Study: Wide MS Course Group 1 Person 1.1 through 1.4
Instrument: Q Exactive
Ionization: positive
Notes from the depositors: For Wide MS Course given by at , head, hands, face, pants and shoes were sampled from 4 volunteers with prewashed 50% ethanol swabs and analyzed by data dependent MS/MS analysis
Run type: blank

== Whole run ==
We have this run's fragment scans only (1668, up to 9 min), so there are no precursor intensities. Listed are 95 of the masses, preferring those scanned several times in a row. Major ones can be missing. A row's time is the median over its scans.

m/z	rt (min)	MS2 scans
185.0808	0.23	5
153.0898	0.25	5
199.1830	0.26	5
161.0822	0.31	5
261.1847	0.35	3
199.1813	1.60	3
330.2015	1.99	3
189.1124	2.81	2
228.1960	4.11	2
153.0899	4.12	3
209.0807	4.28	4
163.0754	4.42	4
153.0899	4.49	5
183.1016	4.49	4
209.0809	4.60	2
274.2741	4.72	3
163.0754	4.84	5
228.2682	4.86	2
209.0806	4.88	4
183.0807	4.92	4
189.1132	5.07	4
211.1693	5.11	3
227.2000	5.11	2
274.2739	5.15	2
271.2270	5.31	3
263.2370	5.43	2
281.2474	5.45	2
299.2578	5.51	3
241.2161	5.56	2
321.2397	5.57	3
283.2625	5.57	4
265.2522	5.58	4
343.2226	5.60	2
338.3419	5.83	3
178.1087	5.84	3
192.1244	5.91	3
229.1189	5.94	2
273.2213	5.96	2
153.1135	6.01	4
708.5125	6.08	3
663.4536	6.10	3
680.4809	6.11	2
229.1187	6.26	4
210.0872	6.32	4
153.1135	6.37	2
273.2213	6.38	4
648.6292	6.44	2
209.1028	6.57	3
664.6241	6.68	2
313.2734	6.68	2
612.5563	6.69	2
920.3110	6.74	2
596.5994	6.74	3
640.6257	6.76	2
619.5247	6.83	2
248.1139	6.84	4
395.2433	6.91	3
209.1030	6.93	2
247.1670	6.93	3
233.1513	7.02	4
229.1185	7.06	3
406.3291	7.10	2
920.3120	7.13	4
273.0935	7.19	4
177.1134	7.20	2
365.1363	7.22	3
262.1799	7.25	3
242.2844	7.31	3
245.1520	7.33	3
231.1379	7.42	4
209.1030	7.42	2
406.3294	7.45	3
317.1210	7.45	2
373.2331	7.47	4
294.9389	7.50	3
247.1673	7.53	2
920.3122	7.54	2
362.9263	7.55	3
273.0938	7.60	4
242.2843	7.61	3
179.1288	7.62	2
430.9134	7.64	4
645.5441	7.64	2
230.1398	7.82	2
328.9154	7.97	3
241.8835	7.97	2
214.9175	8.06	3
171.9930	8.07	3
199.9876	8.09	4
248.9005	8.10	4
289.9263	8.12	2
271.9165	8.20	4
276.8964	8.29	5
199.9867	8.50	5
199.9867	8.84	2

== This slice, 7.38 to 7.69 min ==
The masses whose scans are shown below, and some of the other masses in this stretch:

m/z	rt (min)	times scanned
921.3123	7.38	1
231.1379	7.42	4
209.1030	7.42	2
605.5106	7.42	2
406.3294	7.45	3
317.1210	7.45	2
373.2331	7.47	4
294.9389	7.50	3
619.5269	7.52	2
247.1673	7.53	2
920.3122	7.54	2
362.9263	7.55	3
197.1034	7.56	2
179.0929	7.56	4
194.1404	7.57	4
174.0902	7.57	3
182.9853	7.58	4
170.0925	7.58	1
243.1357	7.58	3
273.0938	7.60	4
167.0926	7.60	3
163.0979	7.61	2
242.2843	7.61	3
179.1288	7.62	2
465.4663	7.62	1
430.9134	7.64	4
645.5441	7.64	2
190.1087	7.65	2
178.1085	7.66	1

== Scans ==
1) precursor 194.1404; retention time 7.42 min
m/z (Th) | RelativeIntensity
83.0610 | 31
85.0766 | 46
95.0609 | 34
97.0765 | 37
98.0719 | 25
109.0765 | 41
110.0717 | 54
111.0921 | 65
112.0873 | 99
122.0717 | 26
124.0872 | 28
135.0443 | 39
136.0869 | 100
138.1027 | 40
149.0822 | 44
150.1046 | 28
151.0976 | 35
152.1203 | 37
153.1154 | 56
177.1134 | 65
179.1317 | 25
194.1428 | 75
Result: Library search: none. Candidate ion formulas, none certain: C9H16N5+ 0.76. Assuming C9H16N5+: fragment formulas: 151.0976 C7H11N4+, 149.0822 C7H9N4+, 138.1027 C7H12N3+, 136.0869 C7H10N3+, 124.0872 C6H10N3+, 122.0717 C6H8N3+, 112.0873 C5H10N3+, 111.0921 C6H11N2+, 110.0717 C5H8N3+, 109.0765 C6H9N2+, 98.0719 C4H8N3+, 97.0765 C5H9N2+, 95.0609 C5H7N2+, 85.0766 C4H9N2+, 83.0610 C4H7N2+. Mass differences fit NH3 to 177.1134, C2H7N to 149.0822.

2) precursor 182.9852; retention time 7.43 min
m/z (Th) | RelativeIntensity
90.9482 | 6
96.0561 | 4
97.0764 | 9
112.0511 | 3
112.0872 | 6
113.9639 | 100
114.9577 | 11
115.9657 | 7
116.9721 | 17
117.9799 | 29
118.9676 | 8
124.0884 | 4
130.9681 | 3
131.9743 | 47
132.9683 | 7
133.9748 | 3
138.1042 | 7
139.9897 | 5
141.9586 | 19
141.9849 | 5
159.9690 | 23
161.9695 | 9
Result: Reads as inorganic or metal-containing ion.

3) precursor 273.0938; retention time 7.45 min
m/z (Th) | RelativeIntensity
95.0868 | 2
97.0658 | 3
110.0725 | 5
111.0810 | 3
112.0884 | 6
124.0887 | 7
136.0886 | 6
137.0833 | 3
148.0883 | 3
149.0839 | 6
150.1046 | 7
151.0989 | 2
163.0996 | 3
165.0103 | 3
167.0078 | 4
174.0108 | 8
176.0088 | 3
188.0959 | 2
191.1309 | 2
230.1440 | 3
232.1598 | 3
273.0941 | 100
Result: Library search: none. No formula scored well. Small ions: 111.0810 C7H11O+.

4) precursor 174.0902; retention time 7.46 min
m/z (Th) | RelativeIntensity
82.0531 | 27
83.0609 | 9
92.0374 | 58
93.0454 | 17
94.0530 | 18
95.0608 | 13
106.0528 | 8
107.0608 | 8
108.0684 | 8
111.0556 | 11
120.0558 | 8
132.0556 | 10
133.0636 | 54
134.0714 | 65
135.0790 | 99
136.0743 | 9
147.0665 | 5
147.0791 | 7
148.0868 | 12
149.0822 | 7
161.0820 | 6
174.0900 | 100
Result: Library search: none. No formula scored well. Small ions: 134.0714 C7H8N3+, 132.0556 C7H6N3+, 120.0558 C6H6N3+, 107.0608 C6H7N2+.

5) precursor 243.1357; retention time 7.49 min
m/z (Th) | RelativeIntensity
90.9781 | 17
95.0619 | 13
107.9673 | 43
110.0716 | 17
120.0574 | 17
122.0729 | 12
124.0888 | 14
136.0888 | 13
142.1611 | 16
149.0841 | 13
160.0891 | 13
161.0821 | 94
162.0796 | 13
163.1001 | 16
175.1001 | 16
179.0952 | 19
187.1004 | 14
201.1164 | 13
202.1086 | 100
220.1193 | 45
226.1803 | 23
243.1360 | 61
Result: The ion is C12H15N6+. Another ion of the same compound would help confirm this.

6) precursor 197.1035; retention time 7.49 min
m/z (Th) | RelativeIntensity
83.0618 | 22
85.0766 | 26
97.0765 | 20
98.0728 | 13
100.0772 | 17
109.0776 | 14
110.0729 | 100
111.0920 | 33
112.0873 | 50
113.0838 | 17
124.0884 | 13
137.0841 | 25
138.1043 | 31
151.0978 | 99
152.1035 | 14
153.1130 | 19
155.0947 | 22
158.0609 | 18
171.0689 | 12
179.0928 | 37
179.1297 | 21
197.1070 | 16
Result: C8H13N4O2+; most likely C8H12N4O2 as [M+H]+. No structure assigned.
Structure candidates for C8H12N4O2 [M+H]+, most likely first:
  2-acetamido-3-(1H-imidazol-5-yl)propanamide, CC(=O)NC(Cc1cnc[nH]1)C(N)=O (0.09)
  N-acetyl-2-amino-3-(1H-imidazol-5-yl)propanamide, CC(=O)NC(=O)C(N)Cc1cnc[nH]1 (0.06)
  CC(=N)NC(Cc1cnc[nH]1)C(=O)O (in silico) (0.03)
  none of these (0.82)
Peaks:
  85.0766: C4H9N2+
  97.0765: C5H9N2+
  111.0920: C6H11N2+
  112.0873: C5H10N3+
  151.0978: C7H11N4+
  179.0928: C8H11N4O+

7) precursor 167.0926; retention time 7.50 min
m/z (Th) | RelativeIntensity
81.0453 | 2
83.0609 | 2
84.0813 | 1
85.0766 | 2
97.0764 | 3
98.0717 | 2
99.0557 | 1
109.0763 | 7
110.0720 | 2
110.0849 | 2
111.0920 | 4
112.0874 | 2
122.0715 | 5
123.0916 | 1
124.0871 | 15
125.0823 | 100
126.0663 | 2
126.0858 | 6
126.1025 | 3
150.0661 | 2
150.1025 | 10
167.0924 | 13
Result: C7H11N4O+; most likely C7H10N4O as [M+H]+. No structure assigned. Likely class: Organonitrogen compounds.
Structure candidates for C7H10N4O [M+H]+, most likely first:
  CC(=O)Nc1nc(C)nc(C)n1 (in silico) (0.06)
  CC(=O)Nc1nnc(C)c(C)n1 (in silico) (0.05)
  N-[6-(methylamino)pyrimidin-4-yl]acetamide, CNc1cc(NC(C)=O)ncn1 (0.04)
  none of these (0.85)
Peaks:
  109.0763: C6H9N2+
  122.0715: C6H8N3+
  124.0871: C6H10N3+
  125.0823: C5H9N4+
  167.0924: precursor

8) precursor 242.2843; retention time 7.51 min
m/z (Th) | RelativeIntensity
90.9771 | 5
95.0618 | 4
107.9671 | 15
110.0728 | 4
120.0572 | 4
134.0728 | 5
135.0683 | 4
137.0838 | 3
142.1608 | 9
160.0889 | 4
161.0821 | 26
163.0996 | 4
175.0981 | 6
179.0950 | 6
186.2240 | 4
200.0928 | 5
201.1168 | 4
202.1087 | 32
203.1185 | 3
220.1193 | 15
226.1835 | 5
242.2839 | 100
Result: Tentative composition C16H36N+.

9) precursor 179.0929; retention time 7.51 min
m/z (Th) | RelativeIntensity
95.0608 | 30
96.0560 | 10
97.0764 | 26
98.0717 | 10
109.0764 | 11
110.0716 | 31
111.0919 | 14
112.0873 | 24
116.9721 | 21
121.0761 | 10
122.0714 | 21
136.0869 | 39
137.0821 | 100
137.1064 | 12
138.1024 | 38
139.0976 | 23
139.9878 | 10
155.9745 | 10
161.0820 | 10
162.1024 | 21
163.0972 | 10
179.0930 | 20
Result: Tentative composition C8H11N4O+.
Peaks:
  95.0608: C5H7N2+
  96.0560: C4H6N3+
  97.0764: C5H9N2+
  98.0717: C4H8N3+
  109.0764: C6H9N2+
  110.0716: C5H8N3+
  111.0919: C6H11N2+
  112.0873: C5H10N3+
  121.0761: C7H9N2+
  122.0714: C6H8N3+
  136.0869: C7H10N3+
  137.0821: C6H9N4+
  161.0820: C8H9N4+
  179.0930: precursor

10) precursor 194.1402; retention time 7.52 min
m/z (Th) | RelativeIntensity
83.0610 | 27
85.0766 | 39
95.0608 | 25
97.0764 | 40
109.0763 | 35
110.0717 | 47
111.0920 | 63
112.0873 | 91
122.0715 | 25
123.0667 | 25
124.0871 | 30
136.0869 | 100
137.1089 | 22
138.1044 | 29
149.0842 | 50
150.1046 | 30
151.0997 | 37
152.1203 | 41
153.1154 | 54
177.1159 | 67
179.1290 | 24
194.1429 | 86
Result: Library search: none. No formula scored well. Small ions: 136.0869 C7H10N3+, 124.0871 C6H10N3+, 123.0667 C5H7N4+, 122.0715 C6H8N3+, 112.0873 C5H10N3+, 111.0920 C6H11N2+, 110.0717 C5H8N3+, 109.0763 C6H9N2+, 97.0764 C5H9N2+, 95.0608 C5H7N2+, 85.0766 C4H9N2+, 83.0610 C4H7N2+.

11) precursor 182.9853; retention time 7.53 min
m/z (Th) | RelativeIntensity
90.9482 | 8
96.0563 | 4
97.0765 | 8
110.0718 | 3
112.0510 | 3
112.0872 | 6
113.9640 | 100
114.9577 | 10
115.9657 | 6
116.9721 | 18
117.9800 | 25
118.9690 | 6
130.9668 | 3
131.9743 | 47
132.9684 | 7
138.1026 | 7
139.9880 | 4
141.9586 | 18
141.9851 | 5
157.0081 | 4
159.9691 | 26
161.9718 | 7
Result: Reads as inorganic or metal-containing ion.

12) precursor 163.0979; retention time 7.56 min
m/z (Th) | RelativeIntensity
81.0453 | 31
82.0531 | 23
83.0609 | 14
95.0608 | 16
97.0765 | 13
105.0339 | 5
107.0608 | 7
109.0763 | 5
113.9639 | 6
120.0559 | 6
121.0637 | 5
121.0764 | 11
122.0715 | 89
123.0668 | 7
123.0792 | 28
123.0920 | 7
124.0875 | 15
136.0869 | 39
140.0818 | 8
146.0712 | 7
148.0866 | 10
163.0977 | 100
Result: The ion is C8H11N4+.
Peaks:
  81.0453: C4H5N2+
  83.0609: C4H7N2+
  95.0608: C5H7N2+
  97.0765: C5H9N2+
  107.0608: C6H7N2+
  109.0763: C6H9N2+
  120.0559: C6H6N3+
  121.0764: C7H9N2+
  122.0715: C6H8N3+
  123.0668: C5H7N4+
  123.0792: C6H9N3+•
  123.0920: C7H11N2+
  124.0875: C6H10N3+
  136.0869: C7H10N3+
  146.0712: C8H8N3+
  163.0977: precursor

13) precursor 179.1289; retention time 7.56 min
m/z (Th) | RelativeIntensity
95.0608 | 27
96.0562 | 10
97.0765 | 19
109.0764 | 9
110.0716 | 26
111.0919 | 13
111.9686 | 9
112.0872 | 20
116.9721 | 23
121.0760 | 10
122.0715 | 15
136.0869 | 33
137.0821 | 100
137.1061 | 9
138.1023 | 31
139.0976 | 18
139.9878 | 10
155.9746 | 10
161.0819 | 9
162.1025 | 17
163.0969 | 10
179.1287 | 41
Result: The ion is C9H15N4+.
Peaks:
  95.0608: C5H7N2+
  96.0562: C4H6N3+
  97.0765: C5H9N2+
  109.0764: C6H9N2+
  110.0716: C5H8N3+
  111.0919: C6H11N2+
  112.0872: C5H10N3+
  121.0760: C7H9N2+
  122.0715: C6H8N3+
  136.0869: C7H10N3+
  137.0821: C6H9N4+
  138.1023: C7H12N3+
  139.0976: C6H11N4+
  162.1025: C9H12N3+
  179.1287: precursor

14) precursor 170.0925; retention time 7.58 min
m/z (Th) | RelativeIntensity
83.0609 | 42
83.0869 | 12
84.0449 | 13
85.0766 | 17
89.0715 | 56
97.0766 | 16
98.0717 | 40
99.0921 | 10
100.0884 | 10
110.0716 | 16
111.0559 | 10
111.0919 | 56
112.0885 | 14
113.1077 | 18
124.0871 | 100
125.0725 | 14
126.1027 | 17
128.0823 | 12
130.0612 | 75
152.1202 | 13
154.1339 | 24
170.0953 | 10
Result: C7H12N3O2+; most likely C7H11N3O2 as [M+H]+. No structure assigned.
Peaks:
  83.0609: C4H7N2+
  84.0449: C4H6NO+
  85.0766: C4H9N2+
  89.0715: C3H9N2O+
  97.0766: C5H9N2+
  98.0717: C4H8N3+
  99.0921: C5H11N2+
  110.0716: C5H8N3+
  111.0559: C5H7N2O+
  111.0919: C6H11N2+
  124.0871: C6H10N3+
  126.1027: C6H12N3+
  128.0823: C5H10N3O+
  130.0612: C4H8N3O2+

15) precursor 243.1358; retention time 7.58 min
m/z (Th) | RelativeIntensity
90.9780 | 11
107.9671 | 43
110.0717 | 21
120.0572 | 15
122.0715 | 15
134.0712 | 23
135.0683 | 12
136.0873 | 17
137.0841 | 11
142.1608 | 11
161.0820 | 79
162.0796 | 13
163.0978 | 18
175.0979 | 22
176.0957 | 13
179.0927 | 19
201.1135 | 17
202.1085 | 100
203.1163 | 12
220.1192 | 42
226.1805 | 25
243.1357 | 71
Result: The ion is C12H15N6+. Another ion of the same compound would help confirm this.
Peaks:
  110.0717: C5H8N3+
  122.0715: C6H8N3+
  134.0712: C7H8N3+
  136.0873: C7H10N3+
  161.0820: C8H9N4+
  163.0978: C8H11N4+
  175.0979: C9H11N4+
  201.1135: C11H13N4+
  202.1085: C10H12N5+
  243.1357: precursor

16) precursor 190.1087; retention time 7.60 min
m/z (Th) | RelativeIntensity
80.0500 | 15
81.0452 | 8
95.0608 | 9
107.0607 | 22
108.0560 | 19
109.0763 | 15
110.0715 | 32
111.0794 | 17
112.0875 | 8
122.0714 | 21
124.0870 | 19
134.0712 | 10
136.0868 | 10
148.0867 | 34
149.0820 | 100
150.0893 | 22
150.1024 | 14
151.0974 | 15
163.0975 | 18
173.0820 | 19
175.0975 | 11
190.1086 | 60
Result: The ion is C9H12N5+.
Peaks:
  80.0500: C5H6N+
  81.0452: C4H5N2+
  95.0608: C5H7N2+
  107.0607: C6H7N2+
  108.0560: C5H6N3+
  109.0763: C6H9N2+
  110.0715: C5H8N3+
  112.0875: C5H10N3+
  122.0714: C6H8N3+
  124.0870: C6H10N3+
  134.0712: C7H8N3+
  136.0868: C7H10N3+
  148.0867: C8H10N3+
  149.0820: C7H9N4+
  150.1024: C8H12N3+
  151.0974: C7H11N4+
  163.0975: C8H11N4+
  173.0820: C9H9N4+
  190.1086: precursor

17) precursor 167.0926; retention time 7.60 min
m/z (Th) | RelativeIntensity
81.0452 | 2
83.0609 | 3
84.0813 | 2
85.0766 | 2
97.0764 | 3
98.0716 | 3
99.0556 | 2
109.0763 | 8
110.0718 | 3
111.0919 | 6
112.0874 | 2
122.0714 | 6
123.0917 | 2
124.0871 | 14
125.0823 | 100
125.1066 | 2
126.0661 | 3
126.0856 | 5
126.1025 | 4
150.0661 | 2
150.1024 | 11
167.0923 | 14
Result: C7H11N4O+; most likely C7H10N4O as [M+H]+. No structure assigned. Likely class: Organonitrogen compounds.
Structure candidates for C7H10N4O [M+H]+, most likely first:
  CC(=O)Nc1nc(C)nc(C)n1 (in silico) (0.06)
  CC(=O)Nc1nnc(C)c(C)n1 (in silico) (0.05)
  N-[6-(methylamino)pyrimidin-4-yl]acetamide, CNc1cc(NC(C)=O)ncn1 (0.04)
  none of these (0.85)
Peaks:
  109.0763: C6H9N2+
  111.0919: C6H11N2+
  122.0714: C6H8N3+
  124.0871: C6H10N3+
  125.0823: C5H9N4+
  167.0923: precursor

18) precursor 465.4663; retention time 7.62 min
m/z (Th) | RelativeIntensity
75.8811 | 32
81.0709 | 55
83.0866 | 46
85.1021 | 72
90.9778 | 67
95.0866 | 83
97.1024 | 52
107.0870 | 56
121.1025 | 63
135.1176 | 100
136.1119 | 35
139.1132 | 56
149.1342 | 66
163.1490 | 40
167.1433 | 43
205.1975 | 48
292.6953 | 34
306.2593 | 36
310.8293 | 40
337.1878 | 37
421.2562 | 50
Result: Tentatively the lipid FA 30:1 methyl ester (C31H60O2, [M+H]+).
Peaks:
  81.0709: C6H9+
  83.0866: C6H11+
  85.1021: C6H13+
  95.0866: C7H11+
  97.1024: C7H13+
  121.1025: C9H13+
  135.1176: C10H15+
  139.1132: C9H15O+
  163.1490: C12H19+
  167.1433: C11H19O+

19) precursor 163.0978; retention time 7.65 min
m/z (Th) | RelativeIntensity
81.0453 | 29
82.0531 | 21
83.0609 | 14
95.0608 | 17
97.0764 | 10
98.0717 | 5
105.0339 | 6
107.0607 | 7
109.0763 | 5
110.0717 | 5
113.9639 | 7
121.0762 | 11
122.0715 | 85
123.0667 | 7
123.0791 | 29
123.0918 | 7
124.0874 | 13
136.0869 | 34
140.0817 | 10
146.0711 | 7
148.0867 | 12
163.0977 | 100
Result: The ion is C8H11N4+.
Peaks:
  81.0453: C4H5N2+
  83.0609: C4H7N2+
  95.0608: C5H7N2+
  97.0764: C5H9N2+
  98.0717: C4H8N3+
  107.0607: C6H7N2+
  109.0763: C6H9N2+
  110.0717: C5H8N3+
  121.0762: C7H9N2+
  122.0715: C6H8N3+
  123.0667: C5H7N4+
  123.0791: C6H9N3+•
  123.0918: C7H11N2+
  124.0874: C6H10N3+
  136.0869: C7H10N3+
  146.0711: C8H8N3+
  163.0977: precursor

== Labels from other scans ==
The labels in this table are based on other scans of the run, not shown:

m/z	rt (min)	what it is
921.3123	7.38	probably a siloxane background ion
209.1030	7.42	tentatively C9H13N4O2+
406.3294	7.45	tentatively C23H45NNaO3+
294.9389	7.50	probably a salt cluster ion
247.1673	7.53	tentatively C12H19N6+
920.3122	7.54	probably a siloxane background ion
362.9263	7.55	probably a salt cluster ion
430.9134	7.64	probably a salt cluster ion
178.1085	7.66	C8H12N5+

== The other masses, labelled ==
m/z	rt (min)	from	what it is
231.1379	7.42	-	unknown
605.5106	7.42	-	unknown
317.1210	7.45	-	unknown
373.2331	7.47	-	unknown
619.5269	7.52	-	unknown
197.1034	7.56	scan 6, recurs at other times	probably C8H12N4O2 [M+H]+ (perhaps background, or a peak's tail)
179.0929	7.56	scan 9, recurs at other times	tentatively C8H11N4O+ (perhaps background, or a peak's tail)
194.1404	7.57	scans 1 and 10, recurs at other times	unknown (perhaps background, or a peak's tail)
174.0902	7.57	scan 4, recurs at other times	unknown (perhaps background, or a peak's tail)
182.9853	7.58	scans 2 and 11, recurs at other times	probably an inorganic or metal-containing ion (perhaps background, or a peak's tail)
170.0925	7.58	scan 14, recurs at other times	probably C7H11N3O2 [M+H]+ (perhaps background, or a peak's tail)
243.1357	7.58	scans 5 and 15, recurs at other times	probably C12H15N6+ (perhaps background, or a peak's tail)
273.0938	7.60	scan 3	unknown
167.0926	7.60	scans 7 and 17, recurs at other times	probably C7H10N4O [M+H]+ (perhaps background, or a peak's tail)
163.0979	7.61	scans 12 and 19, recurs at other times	C8H11N4+ (perhaps background, or a peak's tail)
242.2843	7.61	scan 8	tentatively C16H36N+
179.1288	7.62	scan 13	C9H15N4+
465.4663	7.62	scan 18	tentatively FA 30:1 methyl ester, C31H60O2 [M+H]+
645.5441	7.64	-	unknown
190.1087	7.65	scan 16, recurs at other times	C9H12N5+ (perhaps background, or a peak's tail)